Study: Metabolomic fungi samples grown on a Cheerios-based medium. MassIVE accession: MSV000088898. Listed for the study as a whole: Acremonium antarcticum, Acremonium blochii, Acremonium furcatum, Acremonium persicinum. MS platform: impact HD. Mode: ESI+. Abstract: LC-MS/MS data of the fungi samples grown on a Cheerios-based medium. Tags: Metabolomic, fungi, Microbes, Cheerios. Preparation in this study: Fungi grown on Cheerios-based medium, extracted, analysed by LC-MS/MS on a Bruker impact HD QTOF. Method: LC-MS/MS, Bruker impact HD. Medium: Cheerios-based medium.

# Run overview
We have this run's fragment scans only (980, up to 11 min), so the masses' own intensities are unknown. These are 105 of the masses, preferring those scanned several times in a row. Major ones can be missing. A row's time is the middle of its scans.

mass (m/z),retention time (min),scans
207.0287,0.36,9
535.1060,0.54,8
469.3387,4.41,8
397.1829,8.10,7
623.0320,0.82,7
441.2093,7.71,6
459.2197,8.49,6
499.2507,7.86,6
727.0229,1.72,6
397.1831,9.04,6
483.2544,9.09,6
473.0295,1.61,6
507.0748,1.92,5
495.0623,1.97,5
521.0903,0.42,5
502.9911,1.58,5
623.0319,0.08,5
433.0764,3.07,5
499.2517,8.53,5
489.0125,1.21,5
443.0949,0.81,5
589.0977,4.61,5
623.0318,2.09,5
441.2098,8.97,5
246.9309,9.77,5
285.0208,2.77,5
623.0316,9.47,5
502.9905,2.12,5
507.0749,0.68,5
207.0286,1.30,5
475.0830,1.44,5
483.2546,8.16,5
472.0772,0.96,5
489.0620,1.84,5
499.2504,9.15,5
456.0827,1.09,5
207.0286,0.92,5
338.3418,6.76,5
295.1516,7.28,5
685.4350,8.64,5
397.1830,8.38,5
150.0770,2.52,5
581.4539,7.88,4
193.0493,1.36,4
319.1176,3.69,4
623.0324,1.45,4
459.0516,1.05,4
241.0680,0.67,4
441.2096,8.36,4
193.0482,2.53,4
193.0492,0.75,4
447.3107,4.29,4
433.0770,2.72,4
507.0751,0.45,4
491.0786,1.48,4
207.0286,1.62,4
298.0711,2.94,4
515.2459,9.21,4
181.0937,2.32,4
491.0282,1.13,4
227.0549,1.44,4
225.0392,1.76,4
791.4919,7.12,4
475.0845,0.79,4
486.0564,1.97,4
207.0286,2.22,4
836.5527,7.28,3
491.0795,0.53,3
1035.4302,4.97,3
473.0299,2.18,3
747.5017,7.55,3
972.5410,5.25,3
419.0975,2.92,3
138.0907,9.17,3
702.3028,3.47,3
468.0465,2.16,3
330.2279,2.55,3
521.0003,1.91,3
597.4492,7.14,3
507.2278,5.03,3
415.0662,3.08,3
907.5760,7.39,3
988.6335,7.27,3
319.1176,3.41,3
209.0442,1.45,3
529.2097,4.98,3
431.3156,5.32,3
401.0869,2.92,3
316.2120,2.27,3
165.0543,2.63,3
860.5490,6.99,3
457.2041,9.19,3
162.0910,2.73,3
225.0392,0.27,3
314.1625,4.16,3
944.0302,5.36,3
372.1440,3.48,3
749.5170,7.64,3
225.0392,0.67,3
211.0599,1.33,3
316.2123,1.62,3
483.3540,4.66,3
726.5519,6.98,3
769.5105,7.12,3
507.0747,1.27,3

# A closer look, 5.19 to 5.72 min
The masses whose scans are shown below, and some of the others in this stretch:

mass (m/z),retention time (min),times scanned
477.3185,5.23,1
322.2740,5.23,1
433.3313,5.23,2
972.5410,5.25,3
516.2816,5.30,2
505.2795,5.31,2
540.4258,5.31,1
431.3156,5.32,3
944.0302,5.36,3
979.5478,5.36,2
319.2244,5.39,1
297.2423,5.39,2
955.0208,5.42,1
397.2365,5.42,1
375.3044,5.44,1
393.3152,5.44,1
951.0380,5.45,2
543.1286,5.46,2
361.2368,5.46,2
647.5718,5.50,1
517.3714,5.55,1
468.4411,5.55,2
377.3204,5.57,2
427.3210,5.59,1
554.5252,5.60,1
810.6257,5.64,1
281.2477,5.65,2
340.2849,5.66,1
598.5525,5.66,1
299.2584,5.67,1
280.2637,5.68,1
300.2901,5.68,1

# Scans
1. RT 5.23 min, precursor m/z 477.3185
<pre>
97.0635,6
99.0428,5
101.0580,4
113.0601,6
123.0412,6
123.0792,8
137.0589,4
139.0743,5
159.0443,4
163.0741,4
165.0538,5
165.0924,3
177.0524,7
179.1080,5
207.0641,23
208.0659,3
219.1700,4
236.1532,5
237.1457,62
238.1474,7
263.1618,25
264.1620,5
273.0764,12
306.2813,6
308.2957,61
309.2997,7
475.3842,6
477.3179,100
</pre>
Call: Ion formula probably C26H46NaO6+.
Peak assignments:
  97.0635 C6H9O+
  99.0428 C5H7O2+
  113.0601 C6H9O2+
  123.0412 C5H8NaO2+
  123.0792 C8H11O+
  137.0589 C8H9O2+
  139.0743 C8H11O2+
  159.0443 C10H7O2+
  163.0741 C10H11O2+
  165.0538 C9H9O3+
  177.0524 C8H10NaO3+
  207.0641 C11H11O4+
  237.1457 C12H22NaO3+
  263.1618 C14H24NaO3+
  477.3179 C26H46NaO6+ (precursor)

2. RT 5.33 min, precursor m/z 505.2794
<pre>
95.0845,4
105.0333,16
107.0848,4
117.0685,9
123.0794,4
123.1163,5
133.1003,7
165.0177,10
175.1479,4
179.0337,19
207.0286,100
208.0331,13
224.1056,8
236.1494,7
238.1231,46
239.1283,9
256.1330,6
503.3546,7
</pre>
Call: Ion formula probably C28H41O8+.
Peak assignments:
  95.0845 C7H11+
  105.0333 C7H5O+
  107.0848 C8H11+
  123.0794 C8H11O+
  123.1163 C9H15+
  133.1003 C10H13+
  165.0177 C8H5O4+
  175.1479 C13H19+
  179.0337 C9H7O4+
  207.0286 C10H7O5+

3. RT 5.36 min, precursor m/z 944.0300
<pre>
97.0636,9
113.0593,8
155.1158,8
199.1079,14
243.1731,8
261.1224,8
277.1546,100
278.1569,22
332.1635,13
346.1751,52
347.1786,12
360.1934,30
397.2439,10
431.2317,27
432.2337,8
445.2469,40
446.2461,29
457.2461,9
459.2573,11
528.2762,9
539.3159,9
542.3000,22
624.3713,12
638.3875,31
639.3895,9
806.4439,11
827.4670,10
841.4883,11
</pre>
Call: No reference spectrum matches. No formula scored well. By mass alone: 113.0593 C6H9O2+.

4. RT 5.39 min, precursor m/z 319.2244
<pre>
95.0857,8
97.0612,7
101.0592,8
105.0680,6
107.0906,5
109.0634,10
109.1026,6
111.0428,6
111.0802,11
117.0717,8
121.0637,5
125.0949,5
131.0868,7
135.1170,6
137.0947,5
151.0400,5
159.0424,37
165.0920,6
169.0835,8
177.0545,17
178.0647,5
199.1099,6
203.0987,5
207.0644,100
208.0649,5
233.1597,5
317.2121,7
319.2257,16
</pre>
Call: Composition C18H32NaO3+; not identified further. This ion alone may not settle the call. Some main peaks are unassigned, so the spectrum may be mixed.

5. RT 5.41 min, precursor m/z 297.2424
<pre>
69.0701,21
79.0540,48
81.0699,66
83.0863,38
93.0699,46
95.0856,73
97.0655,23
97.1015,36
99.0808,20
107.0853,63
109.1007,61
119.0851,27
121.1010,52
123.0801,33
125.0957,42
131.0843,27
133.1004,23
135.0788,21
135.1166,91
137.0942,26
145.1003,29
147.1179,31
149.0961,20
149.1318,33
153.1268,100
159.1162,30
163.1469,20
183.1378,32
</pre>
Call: Composition C18H33O3+; not identified further.
Peak assignments:
  69.0701 C5H9+
  79.0540 C6H7+
  81.0699 C6H9+
  93.0699 C7H9+
  95.0856 C7H11+
  97.0655 C6H9O+
  97.1015 C7H13+
  99.0808 C6H11O+
  107.0853 C8H11+
  109.1007 C8H13+
  119.0851 C9H11+
  121.1010 C9H13+
  123.0801 C8H11O+
  125.0957 C8H13O+
  131.0843 C10H11+
  133.1004 C10H13+
  135.1166 C10H15+
  145.1003 C11H13+
  149.0961 C10H13O+
  149.1318 C11H17+
  153.1268 C10H17O+
  159.1162 C12H15+
  163.1469 C12H19+
  183.1378 C11H19O2+

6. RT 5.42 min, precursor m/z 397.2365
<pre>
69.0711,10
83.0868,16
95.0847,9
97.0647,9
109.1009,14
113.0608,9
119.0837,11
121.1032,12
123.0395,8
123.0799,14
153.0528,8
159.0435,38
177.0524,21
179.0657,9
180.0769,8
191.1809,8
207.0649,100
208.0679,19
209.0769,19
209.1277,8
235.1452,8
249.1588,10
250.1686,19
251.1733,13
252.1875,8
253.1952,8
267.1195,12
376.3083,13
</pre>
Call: Ion formula probably C25H33O4+.
Peak assignments:
  95.0847 C7H11+
  97.0647 C6H9O+
  109.1009 C8H13+
  123.0799 C8H11O+
  159.0435 C10H7O2+
  207.0649 C11H11O4+
  253.1952 C19H25+

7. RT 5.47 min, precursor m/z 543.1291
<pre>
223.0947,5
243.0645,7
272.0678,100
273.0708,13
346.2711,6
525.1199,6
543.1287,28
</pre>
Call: The ion at 272.0678 would be the monomer if this is a proton-bound dimer. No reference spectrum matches. No formula scored well.

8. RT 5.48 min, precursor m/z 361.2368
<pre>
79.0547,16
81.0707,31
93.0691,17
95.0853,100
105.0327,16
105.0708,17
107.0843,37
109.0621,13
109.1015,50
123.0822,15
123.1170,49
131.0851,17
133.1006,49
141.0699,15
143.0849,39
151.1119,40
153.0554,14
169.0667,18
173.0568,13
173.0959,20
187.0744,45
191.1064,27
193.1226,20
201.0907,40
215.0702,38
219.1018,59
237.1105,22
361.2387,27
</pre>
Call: Ion C22H33O4+, likely [M+H]+ of C22H32O4; structure open.
Peak assignments:
  79.0547 C6H7+
  93.0691 C7H9+
  95.0853 C7H11+
  105.0327 C7H5O+
  107.0843 C8H11+
  109.1015 C8H13+
  123.1170 C9H15+
  131.0851 C10H11+
  133.1006 C10H13+
  141.0699 C11H9+
  143.0849 C11H11+
  151.1119 C10H15O+
  173.0959 C12H13O+
  187.0744 C12H11O2+
  191.1064 C12H15O2+
  193.1226 C12H17O2+
  201.0907 C13H13O2+
  219.1018 C13H15O3+
  237.1105 C13H17O4+
  361.2387 C22H33O4+ (precursor)

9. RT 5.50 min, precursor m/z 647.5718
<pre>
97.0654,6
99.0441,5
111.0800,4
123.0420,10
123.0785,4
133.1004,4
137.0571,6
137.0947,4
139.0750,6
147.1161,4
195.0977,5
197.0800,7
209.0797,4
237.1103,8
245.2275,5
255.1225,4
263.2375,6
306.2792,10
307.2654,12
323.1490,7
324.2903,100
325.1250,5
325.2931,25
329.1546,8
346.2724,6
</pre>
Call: Ion formula probably C40H75N2O4+. This ion alone may not settle the call.

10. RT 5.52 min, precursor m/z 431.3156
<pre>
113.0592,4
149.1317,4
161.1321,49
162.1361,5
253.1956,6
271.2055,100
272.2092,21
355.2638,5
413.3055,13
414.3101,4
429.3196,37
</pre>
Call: Ion C27H43O4+, likely [M+H]+ of C27H42O4; structure open.
Chance of each structure for C27H42O4 [M+H]+:
  CC1C2C(CC3C4CCC5CC(O)CCC5(C)C4C=CC32C)OC12CCC(C)(O)CO2: 0.07
  1beta-Hydroxycrabbogenin, C=C1CCC2(OC1)OC1CC3C4CCC5CC(O)CC(O)C5(C)C4CCC3(C)C1C2C: 0.06
  none of these: 0.87
Peak assignments:
  113.0592 C6H9O2+
  149.1317 C11H17+
  161.1321 C12H17+
  271.2055 C19H27O+

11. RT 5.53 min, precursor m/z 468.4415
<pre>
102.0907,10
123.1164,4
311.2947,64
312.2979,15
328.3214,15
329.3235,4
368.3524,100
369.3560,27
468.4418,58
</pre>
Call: [M+H]+ of C29H57NO3; a weak lead is CCCCCCCCCCCCCCCCCC(=O)OCCN1C(C)(C)CC(O)CC1(C)C or something close to it.
Peak assignments:
  102.0907 C5H12NO+
  123.1164 C9H15+
  311.2947 C20H39O2+
  368.3524 C23H46NO2+
  468.4418 C29H58NO3+ (precursor)

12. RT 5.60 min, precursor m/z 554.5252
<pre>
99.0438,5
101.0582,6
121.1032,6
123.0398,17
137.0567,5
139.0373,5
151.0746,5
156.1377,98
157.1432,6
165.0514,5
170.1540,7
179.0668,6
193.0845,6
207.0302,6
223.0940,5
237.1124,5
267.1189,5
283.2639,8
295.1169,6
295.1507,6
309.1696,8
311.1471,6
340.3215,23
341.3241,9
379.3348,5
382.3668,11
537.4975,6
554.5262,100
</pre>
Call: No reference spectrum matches. Ranked ion formulas (unconfirmed): C33H68N3O3+ 0.80. The first would be C33H67N3O3 as [M+H]+. If C33H68N3O3+: fragments: 537.4975 C33H65N2O3+, 382.3668 C24H48NO2+, 193.0845 C11H13O3+, 170.1540 C10H20NO+, 156.1377 C9H18NO+, 151.0746 C9H11O2+, 99.0438 C5H7O2+.

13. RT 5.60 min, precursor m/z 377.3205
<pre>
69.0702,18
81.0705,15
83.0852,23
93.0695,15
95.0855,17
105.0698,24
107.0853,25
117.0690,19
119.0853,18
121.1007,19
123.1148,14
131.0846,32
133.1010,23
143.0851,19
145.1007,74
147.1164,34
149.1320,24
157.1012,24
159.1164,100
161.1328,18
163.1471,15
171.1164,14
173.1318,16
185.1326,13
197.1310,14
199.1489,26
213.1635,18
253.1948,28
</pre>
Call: Ion formula probably C28H41+. This scan alone may not settle the call.
Peak assignments:
  69.0702 C5H9+
  81.0705 C6H9+
  83.0852 C6H11+
  93.0695 C7H9+
  95.0855 C7H11+
  105.0698 C8H9+
  107.0853 C8H11+
  117.0690 C9H9+
  119.0853 C9H11+
  121.1007 C9H13+
  131.0846 C10H11+
  133.1010 C10H13+
  143.0851 C11H11+
  145.1007 C11H13+
  147.1164 C11H15+
  149.1320 C11H17+
  157.1012 C12H13+
  159.1164 C12H15+
  161.1328 C12H17+
  163.1471 C12H19+
  171.1164 C13H15+
  173.1318 C13H17+
  185.1326 C14H17+
  197.1310 C15H17+
  213.1635 C16H21+
  253.1948 C19H25+

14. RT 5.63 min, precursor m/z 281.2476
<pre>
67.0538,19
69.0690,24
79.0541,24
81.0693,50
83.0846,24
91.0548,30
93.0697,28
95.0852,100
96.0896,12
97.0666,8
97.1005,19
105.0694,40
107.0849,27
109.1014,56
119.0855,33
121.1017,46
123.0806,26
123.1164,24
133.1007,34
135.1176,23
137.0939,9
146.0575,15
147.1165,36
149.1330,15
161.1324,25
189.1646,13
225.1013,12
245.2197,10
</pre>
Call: A weak lead: FA 18:1;O, C18H34O3, [M+H-H2O]+.
Peak assignments:
  67.0538 C5H7+
  69.0690 C5H9+
  79.0541 C6H7+
  81.0693 C6H9+
  83.0846 C6H11+
  91.0548 C7H7+
  93.0697 C7H9+
  95.0852 C7H11+
  97.1005 C7H13+
  105.0694 C8H9+
  107.0849 C8H11+
  109.1014 C8H13+
  119.0855 C9H11+
  121.1017 C9H13+
  123.0806 C8H11O+
  123.1164 C9H15+
  133.1007 C10H13+
  147.1165 C11H15+
  149.1330 C11H17+

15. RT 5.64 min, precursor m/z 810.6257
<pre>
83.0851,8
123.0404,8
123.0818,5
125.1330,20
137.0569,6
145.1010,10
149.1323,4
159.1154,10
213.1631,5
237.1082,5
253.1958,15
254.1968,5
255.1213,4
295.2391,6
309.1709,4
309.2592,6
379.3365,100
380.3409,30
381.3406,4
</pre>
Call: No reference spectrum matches. No formula scored well. By mass alone: 145.1010 C11H13+, 83.0851 C6H11+.

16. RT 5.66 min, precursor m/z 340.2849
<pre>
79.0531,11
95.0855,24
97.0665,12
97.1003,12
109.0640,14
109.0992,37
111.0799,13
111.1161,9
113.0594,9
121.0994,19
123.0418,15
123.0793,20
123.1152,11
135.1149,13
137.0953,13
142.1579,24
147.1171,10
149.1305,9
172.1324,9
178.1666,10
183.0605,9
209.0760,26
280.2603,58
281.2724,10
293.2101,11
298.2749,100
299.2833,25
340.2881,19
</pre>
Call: Ion formula probably C20H38NO3+.

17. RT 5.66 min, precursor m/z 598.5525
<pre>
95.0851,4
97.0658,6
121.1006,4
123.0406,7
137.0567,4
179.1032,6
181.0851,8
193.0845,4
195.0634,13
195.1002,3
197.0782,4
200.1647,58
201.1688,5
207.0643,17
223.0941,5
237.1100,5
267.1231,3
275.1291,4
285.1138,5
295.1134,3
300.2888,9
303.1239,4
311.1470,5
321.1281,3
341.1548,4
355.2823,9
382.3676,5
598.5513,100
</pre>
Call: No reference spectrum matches. No formula scored well. By mass alone: 121.1006 C9H13+, 95.0851 C7H11+.

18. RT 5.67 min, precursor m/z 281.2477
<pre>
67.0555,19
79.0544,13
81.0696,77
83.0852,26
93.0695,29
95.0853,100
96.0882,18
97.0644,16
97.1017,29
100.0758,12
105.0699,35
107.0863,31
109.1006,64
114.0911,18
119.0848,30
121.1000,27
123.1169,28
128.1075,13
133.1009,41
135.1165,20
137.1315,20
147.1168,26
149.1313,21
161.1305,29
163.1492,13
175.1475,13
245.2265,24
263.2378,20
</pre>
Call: Composition C18H33O2+; not identified further. Class: Fatty Acyls.
Peak assignments:
  79.0544 C6H7+
  81.0696 C6H9+
  83.0852 C6H11+
  93.0695 C7H9+
  95.0853 C7H11+
  97.0644 C6H9O+
  97.1017 C7H13+
  105.0699 C8H9+
  109.1006 C8H13+
  119.0848 C9H11+
  121.1000 C9H13+
  123.1169 C9H15+
  133.1009 C10H13+
  135.1165 C10H15+
  137.1315 C10H17+
  147.1168 C11H15+
  149.1313 C11H17+
  245.2265 C18H29+ (loss of 2 H2O)

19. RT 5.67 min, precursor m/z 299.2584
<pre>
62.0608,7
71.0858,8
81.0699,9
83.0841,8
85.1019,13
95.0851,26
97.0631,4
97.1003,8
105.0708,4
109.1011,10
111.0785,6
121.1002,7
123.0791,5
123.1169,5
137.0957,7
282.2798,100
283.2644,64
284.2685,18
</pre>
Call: Ion formula probably C18H35O3+. This scan alone may not settle the call. Some main peaks are unassigned, so the spectrum may be mixed.

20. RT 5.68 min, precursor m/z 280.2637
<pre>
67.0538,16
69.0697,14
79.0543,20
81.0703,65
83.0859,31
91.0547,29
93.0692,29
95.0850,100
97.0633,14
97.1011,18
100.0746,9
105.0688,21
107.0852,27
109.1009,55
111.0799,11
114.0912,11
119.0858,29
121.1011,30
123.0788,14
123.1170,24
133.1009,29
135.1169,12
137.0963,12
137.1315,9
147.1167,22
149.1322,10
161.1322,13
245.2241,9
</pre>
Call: A weak lead: FA 18:2 amide, C18H33NO, [M+H]+.
Peak assignments:
  67.0538 C5H7+
  69.0697 C5H9+
  79.0543 C6H7+
  81.0703 C6H9+
  83.0859 C6H11+
  91.0547 C7H7+
  93.0692 C7H9+
  95.0850 C7H11+
  97.1011 C7H13+
  100.0746 C5H10NO+
  105.0688 C8H9+
  107.0852 C8H11+
  109.1009 C8H13+
  111.0799 C7H11O+
  114.0912 C6H12NO+
  119.0858 C9H11+
  121.1011 C9H13+
  123.1170 C9H15+
  133.1009 C10H13+
  135.1169 C10H15+
  137.0963 C9H13O+
  137.1315 C10H17+
  147.1167 C11H15+
  149.1322 C11H17+

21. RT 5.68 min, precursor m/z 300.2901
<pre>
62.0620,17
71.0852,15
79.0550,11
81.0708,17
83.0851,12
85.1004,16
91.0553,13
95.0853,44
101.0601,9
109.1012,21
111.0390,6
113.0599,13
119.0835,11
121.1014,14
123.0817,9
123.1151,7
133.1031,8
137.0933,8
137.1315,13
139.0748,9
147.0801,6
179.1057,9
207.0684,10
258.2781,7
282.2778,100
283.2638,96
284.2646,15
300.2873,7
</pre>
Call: [M+H]+ of C18H37NO2; a weak lead is Palmitoylethanolamide, CCCCCCCCCCCCCCCC(=O)NCCO or something close to it.
Chance of each structure for C18H37NO2 [M+H]+:
  Palmitoylethanolamide, CCCCCCCCCCCCCCCC(=O)NCCO: 0.44
  none of these: 0.56
Peak assignments:
  71.0852 C5H11+
  79.0550 C6H7+
  83.0851 C6H11+
  85.1004 C6H13+
  95.0853 C7H11+
  101.0601 C5H9O2+
  109.1012 C8H13+
  113.0599 C6H9O2+
  121.1014 C9H13+
  137.1315 C10H17+
  258.2781 C16H36NO+ (loss of C2H2O)
  282.2778 C18H36NO+ (loss of H2O)
  300.2873 C18H38NO2+ (precursor)

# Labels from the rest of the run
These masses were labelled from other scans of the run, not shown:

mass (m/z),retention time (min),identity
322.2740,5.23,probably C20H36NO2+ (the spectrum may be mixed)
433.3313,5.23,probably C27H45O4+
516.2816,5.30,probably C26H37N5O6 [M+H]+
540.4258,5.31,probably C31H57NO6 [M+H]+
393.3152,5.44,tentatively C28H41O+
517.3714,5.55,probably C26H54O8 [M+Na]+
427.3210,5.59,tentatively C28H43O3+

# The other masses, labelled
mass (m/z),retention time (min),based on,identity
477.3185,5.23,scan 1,tentatively C26H46NaO6+
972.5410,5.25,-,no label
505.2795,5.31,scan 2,tentatively C28H41O8+
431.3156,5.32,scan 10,probably C27H42O4 [M+H]+
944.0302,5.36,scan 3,no label
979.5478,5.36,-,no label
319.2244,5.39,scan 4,probably C18H32NaO3+ (the spectrum may be mixed)
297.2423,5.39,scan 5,C18H33O3+
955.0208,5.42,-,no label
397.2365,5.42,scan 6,tentatively C25H33O4+
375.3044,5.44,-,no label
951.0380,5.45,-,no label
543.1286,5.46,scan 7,no label
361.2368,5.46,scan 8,probably C22H32O4 [M+H]+
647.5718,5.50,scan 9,tentatively C40H75N2O4+
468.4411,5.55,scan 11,"tentatively CCCCCCCCCCCCCCCCCC(=O)OCCN1C(C)(C)CC(O)CC1(C)C or an isomer, C29H57NO3 [M+H]+, usually a lab contaminant"
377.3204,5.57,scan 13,tentatively C28H41+
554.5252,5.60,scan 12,no label
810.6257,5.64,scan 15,no label
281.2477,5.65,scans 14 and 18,"tentatively FA 18:1;O, C18H34O3 [M+H-H2O]+"
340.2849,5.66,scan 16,tentatively C20H38NO3+
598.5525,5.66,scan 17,no label
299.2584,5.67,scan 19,tentatively C18H35O3+ (the spectrum may be mixed)
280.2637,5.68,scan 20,"tentatively FA 18:2 amide, C18H33NO [M+H]+"
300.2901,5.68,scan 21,"tentatively Palmitoylethanolamide or an isomer, C18H37NO2 [M+H]+"